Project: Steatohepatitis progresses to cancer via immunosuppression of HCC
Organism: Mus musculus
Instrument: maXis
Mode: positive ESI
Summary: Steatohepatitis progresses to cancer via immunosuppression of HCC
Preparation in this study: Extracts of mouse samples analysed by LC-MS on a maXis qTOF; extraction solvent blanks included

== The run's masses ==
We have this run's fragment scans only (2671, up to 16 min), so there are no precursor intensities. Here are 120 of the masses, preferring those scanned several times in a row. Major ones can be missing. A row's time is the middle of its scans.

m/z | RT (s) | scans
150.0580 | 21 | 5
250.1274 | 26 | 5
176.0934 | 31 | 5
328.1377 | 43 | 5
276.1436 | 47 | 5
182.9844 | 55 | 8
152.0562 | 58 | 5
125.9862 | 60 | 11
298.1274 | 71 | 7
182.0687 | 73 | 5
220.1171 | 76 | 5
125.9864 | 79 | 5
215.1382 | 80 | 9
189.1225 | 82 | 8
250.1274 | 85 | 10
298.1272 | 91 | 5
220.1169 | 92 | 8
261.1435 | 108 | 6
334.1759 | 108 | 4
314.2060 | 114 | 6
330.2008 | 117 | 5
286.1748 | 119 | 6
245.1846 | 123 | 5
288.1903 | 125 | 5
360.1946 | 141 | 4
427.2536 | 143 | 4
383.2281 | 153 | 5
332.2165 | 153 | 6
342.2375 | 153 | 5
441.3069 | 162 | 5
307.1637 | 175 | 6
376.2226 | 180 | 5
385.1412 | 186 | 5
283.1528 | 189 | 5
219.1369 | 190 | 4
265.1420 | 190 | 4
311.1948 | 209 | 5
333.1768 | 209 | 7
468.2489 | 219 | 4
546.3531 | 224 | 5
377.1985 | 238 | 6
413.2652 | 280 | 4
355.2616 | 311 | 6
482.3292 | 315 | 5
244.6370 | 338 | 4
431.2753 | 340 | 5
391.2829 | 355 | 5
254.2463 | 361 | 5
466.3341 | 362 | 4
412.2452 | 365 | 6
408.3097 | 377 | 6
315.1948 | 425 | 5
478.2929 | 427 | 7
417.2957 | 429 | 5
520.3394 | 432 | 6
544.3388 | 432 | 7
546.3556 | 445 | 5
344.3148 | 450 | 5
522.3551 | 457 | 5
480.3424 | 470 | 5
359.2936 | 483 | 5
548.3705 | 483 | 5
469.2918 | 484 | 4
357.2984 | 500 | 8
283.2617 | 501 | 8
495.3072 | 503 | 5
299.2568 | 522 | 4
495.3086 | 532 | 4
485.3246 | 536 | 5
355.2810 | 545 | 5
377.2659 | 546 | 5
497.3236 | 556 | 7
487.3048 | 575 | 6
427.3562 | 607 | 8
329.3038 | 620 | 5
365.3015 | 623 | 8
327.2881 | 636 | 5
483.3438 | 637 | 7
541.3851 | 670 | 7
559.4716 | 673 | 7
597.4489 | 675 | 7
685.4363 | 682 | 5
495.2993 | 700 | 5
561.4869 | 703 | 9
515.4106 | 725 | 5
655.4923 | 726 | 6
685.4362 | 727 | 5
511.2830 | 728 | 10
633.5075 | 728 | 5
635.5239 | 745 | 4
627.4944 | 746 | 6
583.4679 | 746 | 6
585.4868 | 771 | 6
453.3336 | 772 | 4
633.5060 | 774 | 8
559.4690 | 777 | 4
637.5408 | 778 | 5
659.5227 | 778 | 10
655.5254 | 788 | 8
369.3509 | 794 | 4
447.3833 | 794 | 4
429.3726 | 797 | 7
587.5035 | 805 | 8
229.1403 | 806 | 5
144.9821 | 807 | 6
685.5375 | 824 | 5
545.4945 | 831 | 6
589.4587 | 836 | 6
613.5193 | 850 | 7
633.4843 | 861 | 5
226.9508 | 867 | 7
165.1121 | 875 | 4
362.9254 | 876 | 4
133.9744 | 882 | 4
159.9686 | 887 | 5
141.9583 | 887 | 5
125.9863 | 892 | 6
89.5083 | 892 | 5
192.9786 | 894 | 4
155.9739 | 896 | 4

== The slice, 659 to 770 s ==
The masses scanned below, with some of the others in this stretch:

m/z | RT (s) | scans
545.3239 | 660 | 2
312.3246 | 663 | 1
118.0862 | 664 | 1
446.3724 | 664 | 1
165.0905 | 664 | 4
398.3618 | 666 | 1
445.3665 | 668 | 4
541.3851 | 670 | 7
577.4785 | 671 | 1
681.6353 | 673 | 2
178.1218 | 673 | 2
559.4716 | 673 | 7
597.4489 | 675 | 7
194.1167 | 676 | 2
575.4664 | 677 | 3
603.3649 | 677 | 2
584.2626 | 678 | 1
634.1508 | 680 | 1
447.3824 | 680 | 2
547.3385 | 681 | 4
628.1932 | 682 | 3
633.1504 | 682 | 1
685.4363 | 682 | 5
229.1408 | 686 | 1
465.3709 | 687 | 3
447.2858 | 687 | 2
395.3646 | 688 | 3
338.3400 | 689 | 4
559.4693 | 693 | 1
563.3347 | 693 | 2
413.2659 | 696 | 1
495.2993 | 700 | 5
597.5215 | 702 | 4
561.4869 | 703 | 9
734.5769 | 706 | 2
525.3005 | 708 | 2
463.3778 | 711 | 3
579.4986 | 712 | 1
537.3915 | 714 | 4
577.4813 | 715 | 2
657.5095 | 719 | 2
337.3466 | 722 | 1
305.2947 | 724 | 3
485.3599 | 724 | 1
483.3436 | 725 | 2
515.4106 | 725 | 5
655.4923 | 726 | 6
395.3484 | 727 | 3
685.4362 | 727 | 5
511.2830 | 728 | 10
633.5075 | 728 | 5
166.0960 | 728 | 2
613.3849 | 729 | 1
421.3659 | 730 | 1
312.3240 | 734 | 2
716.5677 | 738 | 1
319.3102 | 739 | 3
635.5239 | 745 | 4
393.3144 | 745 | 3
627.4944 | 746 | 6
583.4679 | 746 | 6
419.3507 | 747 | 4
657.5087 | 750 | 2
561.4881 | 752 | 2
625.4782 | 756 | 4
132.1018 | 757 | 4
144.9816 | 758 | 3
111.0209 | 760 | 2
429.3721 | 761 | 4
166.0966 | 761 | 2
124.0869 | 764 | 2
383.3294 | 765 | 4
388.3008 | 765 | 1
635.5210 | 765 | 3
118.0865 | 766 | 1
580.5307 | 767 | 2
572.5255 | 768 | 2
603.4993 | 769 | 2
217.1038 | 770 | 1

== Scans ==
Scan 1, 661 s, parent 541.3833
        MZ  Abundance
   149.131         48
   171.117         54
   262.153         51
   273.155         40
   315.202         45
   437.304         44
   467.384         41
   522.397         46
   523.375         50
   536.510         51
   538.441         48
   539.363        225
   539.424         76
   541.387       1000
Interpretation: Mass differences fit H2O to 523.375, C2H2O3 to 467.384. Formula: undetermined. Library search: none.

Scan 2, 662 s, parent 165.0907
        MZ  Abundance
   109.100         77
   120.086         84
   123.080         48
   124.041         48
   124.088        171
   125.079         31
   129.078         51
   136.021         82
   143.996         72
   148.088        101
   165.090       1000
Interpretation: Best ion formula, uncertain: C10H13O2+. (p = 0.77).
Peak assignments: 109.100: C8H13+; 123.080: C8H11O+; 165.090: precursor
Possible structures for C10H12O2 [M+H]+ (probability): 4,5-di(ethylidene)-2-methylcyclopentane-1,3-dione, CC=C1C(=O)C(C)C(=O)C1=CC: 14%; tricyclo[5.2.1.02,6]decane-8,10-dione, O=C1CC2C(=O)C1C1CCCC21: 5%; (5-ethenylcyclohexa-1,3-dien-1-yl) acetate, C=CC1C=CC=C(OC(C)=O)C1: 4%; other: 77%

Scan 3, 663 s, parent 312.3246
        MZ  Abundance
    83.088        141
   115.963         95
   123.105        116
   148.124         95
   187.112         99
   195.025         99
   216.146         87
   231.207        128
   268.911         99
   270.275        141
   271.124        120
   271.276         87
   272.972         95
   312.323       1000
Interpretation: Best ion formula, uncertain: C20H42NO+. This scan alone may not settle the call.

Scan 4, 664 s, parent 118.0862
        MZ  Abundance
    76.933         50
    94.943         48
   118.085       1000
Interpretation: Best ion formula, uncertain: C5H12NO2+.

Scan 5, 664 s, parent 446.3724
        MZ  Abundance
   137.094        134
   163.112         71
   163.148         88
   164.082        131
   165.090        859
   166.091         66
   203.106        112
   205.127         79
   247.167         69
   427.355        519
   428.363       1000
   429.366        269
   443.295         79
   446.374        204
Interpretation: Best ion formula, uncertain: C29H49O3+. What was isolated is the M+1 isotope of that ion. (p = 0.77)

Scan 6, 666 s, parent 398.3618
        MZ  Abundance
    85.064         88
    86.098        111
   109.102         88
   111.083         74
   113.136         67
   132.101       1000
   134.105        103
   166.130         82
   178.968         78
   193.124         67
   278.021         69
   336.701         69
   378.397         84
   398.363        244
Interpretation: Tentatively 4-methyl-2-(octadecanoylamino)pentanoic acid, CCCCCCCCCCCCCCCCCC(=O)NC(CC(C)C)C(=O)O or a related isomer (C24H47NO3, [M+H]+). (p = 0.58). Class: Carboxylic acids and derivatives.
Peak assignments: 85.064: C5H9O+; 86.098: C5H12N+; 109.102: C8H13+; 132.101: C6H14NO2+; 193.124: C12H17O2+; 398.363: precursor
Possible structures for C24H47NO3 [M+H]+ (probability): 4-methyl-2-(octadecanoylamino)pentanoic acid, CCCCCCCCCCCCCCCCCC(=O)NC(CC(C)C)C(=O)O: 22%; 2-(octadecanoylamino)hexanoic acid, CCCCCCCCCCCCCCCCCC(=O)NC(CCCC)C(=O)O: 5%; other: 73%

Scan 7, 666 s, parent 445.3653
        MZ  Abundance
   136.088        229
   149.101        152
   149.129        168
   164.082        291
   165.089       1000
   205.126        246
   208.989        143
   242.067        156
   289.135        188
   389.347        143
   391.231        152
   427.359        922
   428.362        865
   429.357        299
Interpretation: Candidate ion formulas, none certain: C29H49O3+, score 0.88. If C29H49O3+: fragment formulas: 427.359 C29H47O2+, 165.089 C10H13O2+. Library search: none.

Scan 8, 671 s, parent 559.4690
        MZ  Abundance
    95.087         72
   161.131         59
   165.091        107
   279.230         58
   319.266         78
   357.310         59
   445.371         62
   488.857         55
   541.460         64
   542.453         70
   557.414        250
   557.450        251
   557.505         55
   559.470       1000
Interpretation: Best ion formula, uncertain: C36H63O4+. This scan alone may not settle the call.

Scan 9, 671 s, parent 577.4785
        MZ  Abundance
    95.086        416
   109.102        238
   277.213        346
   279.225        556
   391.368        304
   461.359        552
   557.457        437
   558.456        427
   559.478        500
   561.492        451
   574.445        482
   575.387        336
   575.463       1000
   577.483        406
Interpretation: Best ion formula, uncertain: C36H65O5+. This scan alone may not settle the call.

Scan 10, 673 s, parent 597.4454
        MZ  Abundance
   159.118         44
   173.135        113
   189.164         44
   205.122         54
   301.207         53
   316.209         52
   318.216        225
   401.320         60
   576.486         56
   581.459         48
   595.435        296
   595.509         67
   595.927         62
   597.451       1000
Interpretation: Best ion formula, uncertain: C36H62NaO5+. This ion alone may not settle the call.

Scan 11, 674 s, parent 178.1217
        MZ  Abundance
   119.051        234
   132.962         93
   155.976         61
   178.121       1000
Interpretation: Composition C11H16NO+; not identified further. This scan alone may not settle the call.

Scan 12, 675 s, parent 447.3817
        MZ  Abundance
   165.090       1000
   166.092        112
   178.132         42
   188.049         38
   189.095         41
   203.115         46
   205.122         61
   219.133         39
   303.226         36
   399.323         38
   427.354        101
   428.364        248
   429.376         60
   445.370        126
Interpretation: Tentatively Cc1c(C)c2c(c(C)c1O)CCC(C)(CCCC(C)CC(O)CC(C)CCCC(C)C)O2 or a related isomer (C29H50O3, [M+H]+). (p = 0.52). Class: Prenol lipids.
Peak assignments: 165.090: C10H13O2+; 205.122: C13H17O2+; 429.376: C29H49O2+

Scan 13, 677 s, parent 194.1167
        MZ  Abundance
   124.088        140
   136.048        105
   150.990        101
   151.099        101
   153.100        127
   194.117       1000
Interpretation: Composition C11H16NO2+; not identified further. This scan alone may not settle the call.

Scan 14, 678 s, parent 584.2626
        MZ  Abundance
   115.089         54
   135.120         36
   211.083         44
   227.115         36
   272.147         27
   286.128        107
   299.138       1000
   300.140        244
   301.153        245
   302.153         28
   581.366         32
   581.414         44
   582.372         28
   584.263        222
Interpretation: Candidate ion formulas, none certain: C35H38NO7+, score 0.13. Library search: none.

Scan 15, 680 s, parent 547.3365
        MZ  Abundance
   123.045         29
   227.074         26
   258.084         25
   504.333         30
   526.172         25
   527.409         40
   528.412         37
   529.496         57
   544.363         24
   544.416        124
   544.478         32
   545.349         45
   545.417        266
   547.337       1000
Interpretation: Mass differences fit HNCO to 504.333. Formula: undetermined. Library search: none.

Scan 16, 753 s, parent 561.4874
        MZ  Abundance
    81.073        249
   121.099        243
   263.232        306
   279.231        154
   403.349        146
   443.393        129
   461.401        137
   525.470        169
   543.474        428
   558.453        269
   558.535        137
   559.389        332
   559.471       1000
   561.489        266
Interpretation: Best ion formula, uncertain: C36H65O4+.

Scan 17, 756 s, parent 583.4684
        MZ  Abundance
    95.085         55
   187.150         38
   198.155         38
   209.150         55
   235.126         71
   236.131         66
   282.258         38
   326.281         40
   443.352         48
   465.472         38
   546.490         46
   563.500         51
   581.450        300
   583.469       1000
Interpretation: Composition C36H64NaO4+; not identified further. This ion alone may not settle the call.

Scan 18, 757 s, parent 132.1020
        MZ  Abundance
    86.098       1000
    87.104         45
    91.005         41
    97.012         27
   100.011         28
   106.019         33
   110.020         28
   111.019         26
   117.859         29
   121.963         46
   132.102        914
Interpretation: Composition C6H14NO2+; not identified further. This scan alone may not settle the call.

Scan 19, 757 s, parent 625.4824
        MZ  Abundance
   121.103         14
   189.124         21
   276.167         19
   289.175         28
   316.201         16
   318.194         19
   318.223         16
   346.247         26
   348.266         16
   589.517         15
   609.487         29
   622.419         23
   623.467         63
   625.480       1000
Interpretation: Best ion formula, uncertain: C40H65O5+. This scan alone may not settle the call.

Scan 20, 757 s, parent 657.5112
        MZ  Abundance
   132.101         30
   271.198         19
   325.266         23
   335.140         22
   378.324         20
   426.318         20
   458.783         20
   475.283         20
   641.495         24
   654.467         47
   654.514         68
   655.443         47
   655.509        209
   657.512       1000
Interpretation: Best ion formula, uncertain: C39H70NaO6+. This scan alone may not settle the call.

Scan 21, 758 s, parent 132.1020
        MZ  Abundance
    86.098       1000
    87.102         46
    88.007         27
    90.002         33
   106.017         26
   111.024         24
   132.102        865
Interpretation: Tentatively Leucine, CC(C)CC(N)C(=O)O or a related isomer (C6H13NO2, [M+H]+). (p = 0.56). Class: Carboxylic acids and derivatives. This scan alone may not settle the call.
Peak assignments: 86.098: C5H12N+; 132.102: precursor

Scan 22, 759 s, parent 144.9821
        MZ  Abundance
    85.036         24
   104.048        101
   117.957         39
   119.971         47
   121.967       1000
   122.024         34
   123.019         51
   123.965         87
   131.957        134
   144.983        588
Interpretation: Likely inorganic or metal-containing ion. (p = 0.80)

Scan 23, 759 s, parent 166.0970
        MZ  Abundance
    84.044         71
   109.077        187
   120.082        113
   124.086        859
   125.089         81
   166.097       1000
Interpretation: Best ion formula, uncertain: C8H12N3O+. (p = 0.68).
Peak assignments: 84.044: C4H6NO+; 109.077: C6H9N2+; 124.086: C6H10N3+; 166.097: precursor

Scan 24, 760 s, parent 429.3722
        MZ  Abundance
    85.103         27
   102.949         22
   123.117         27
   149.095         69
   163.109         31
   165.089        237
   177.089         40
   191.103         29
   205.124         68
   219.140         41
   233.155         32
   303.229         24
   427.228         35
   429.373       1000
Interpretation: Composition C29H49O2+; not identified further.

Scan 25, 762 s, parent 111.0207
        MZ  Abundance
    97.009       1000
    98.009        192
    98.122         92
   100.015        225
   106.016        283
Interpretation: Best ion formula, uncertain: C2H8O3P+. This scan alone may not settle the call. Some main peaks are unassigned, so the spectrum may be mixed.

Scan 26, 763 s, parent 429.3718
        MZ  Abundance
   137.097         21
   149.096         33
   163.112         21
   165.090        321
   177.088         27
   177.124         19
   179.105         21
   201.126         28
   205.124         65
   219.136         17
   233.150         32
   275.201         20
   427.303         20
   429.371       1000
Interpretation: Composition C29H49O2+; not identified further. (p = 0.97).
Peak assignments: 137.097: C9H13O+; 149.096: C10H13O+; 163.112: C11H15O+; 165.090: C10H13O2+; 179.105: C11H15O2+; 201.126: C14H17O+; 205.124: C13H17O2+; 219.136: C14H19O2+; 275.201: C18H27O2+; 429.371: precursor

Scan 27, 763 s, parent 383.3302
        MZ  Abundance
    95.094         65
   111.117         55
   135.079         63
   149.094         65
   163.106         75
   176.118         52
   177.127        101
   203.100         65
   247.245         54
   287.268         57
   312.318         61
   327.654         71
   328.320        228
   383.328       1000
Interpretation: Best ion formula, uncertain: C27H43O+. This scan alone may not settle the call.

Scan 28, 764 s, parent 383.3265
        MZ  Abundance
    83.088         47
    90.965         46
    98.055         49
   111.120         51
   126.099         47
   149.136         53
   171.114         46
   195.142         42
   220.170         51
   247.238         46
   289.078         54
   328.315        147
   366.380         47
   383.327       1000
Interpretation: Best ion formula, uncertain: C27H43O+. This scan alone may not settle the call.

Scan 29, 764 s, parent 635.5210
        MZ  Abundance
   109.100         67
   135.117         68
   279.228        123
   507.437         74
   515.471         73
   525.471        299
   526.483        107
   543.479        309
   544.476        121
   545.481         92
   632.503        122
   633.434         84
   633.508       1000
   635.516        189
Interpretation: Best ion formula, uncertain: C39H71O6+. This scan alone may not settle the call.

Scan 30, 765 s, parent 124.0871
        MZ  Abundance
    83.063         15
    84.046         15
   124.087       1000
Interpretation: Composition C6H10N3+; not identified further. This scan alone may not settle the call.

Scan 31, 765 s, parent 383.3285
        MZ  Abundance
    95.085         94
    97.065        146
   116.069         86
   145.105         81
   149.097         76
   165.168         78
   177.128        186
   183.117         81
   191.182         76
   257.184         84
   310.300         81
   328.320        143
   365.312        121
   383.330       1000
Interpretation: Best ion formula, uncertain: C27H43O+. This scan alone may not settle the call.

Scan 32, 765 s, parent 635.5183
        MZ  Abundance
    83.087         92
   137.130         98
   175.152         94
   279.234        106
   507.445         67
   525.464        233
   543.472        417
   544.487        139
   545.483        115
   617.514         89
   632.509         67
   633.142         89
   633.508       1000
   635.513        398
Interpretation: Best ion formula, uncertain: C39H71O6+. This scan alone may not settle the call.

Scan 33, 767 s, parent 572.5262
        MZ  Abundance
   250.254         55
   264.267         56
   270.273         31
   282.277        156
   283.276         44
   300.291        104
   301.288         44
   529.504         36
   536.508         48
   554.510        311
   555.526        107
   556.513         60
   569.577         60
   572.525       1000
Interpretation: A weak lead: Cer 34:0;O4, C34H69NO5, [M+H]+. (p = 0.51).
Peak assignments: 250.254: C17H32N+; 264.267: C18H34N+; 282.277: C18H36NO+; 300.291: C18H38NO2+; 301.288: C22H37+; 536.508: C34H66NO3+; 554.510: C34H68NO4+; 572.525: precursor

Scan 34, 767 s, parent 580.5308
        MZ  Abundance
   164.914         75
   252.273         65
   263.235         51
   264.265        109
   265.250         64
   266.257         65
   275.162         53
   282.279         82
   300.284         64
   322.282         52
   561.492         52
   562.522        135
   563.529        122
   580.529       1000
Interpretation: C36H70NO4+; most likely C36H69NO4 as [M+H]+. No structure assigned.

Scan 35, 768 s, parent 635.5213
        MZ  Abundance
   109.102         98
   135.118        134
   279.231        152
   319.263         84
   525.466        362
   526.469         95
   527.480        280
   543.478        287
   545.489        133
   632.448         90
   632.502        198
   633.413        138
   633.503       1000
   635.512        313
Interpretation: Best ion formula, uncertain: C39H71O6+. This scan alone may not settle the call. (p = 0.81).
Peak assignments: 109.102: C8H13+; 135.118: C10H15+; 279.231: C18H31O2+; 319.263: C21H35O2+; 525.466: C36H61O2+; 527.480: C36H63O2+; 543.478: C36H63O3+; 545.489: C36H65O3+

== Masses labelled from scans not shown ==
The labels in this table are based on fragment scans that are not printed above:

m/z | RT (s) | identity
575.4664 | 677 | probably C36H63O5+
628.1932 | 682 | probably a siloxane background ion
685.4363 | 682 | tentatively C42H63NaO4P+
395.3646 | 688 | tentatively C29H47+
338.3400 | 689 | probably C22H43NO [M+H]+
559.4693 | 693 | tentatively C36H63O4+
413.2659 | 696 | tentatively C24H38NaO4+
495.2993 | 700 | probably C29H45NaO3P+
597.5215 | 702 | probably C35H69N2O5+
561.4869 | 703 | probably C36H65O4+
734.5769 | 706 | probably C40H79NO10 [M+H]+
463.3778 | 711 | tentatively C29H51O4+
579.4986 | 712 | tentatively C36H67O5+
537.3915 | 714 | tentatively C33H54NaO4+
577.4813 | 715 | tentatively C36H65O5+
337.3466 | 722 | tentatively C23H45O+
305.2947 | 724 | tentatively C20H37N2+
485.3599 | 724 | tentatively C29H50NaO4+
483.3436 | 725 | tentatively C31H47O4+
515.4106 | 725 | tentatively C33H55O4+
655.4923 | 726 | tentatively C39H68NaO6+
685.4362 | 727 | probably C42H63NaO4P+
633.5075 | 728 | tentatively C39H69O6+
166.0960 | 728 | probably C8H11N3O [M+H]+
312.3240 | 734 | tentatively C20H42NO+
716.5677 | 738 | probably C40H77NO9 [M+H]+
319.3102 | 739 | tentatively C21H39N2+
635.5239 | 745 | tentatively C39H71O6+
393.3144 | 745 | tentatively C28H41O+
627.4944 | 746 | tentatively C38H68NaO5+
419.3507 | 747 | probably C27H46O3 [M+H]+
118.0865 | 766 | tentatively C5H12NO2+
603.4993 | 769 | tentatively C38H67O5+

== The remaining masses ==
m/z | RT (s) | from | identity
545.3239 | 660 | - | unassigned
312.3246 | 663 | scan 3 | tentatively C20H42NO+
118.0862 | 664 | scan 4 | tentatively C5H12NO2+
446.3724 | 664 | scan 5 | perhaps an isotope peak of C29H49O3+
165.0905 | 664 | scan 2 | tentatively C10H13O2+
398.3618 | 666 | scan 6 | tentatively 4-methyl-2-(octadecanoylamino)pentanoic acid or an isomer, C24H47NO3 [M+H]+
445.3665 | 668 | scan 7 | unassigned
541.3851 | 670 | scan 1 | unassigned
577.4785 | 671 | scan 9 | tentatively C36H65O5+
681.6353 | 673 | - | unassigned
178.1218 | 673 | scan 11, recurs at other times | probably C11H16NO+ (perhaps background, or a peak's tail)
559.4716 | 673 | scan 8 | tentatively C36H63O4+
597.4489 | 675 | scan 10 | tentatively C36H62NaO5+
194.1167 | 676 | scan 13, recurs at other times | probably C11H16NO2+ (perhaps background, or a peak's tail)
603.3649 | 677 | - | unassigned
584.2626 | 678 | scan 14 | unassigned
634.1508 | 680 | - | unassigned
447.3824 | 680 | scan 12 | tentatively Cc1c(C)c2c(c(C)c1O)CCC(C)(CCCC(C)CC(O)CC(C)CCCC(C)C)O2 or an isomer, C29H50O3 [M+H]+
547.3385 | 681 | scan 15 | unassigned
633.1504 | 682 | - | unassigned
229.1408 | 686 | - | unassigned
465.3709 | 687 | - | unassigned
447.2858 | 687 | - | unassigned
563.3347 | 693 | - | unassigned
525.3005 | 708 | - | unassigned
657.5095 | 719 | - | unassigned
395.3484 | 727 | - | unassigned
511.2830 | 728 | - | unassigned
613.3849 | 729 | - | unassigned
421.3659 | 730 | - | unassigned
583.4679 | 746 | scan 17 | probably C36H64NaO4+
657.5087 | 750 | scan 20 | tentatively C39H70NaO6+
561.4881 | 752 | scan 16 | tentatively C36H65O4+
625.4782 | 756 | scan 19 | tentatively C40H65O5+
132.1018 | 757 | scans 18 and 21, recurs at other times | tentatively Leucine or an isomer, C6H13NO2 [M+H]+ (perhaps background, or a peak's tail)
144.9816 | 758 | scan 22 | probably an inorganic or metal-containing ion
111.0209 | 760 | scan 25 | tentatively C2H8O3P+ (the spectrum may be mixed)
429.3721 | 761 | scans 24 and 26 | probably C29H49O2+
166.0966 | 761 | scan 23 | tentatively C8H12N3O+
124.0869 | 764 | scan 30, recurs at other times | probably C6H10N3+ (perhaps background, or a peak's tail)
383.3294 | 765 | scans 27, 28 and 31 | tentatively C27H43O+
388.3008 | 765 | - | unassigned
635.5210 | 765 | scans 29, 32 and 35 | tentatively C39H71O6+
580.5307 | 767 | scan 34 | probably C36H69NO4 [M+H]+
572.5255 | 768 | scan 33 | tentatively Cer 34:0;O4, C34H69NO5 [M+H]+
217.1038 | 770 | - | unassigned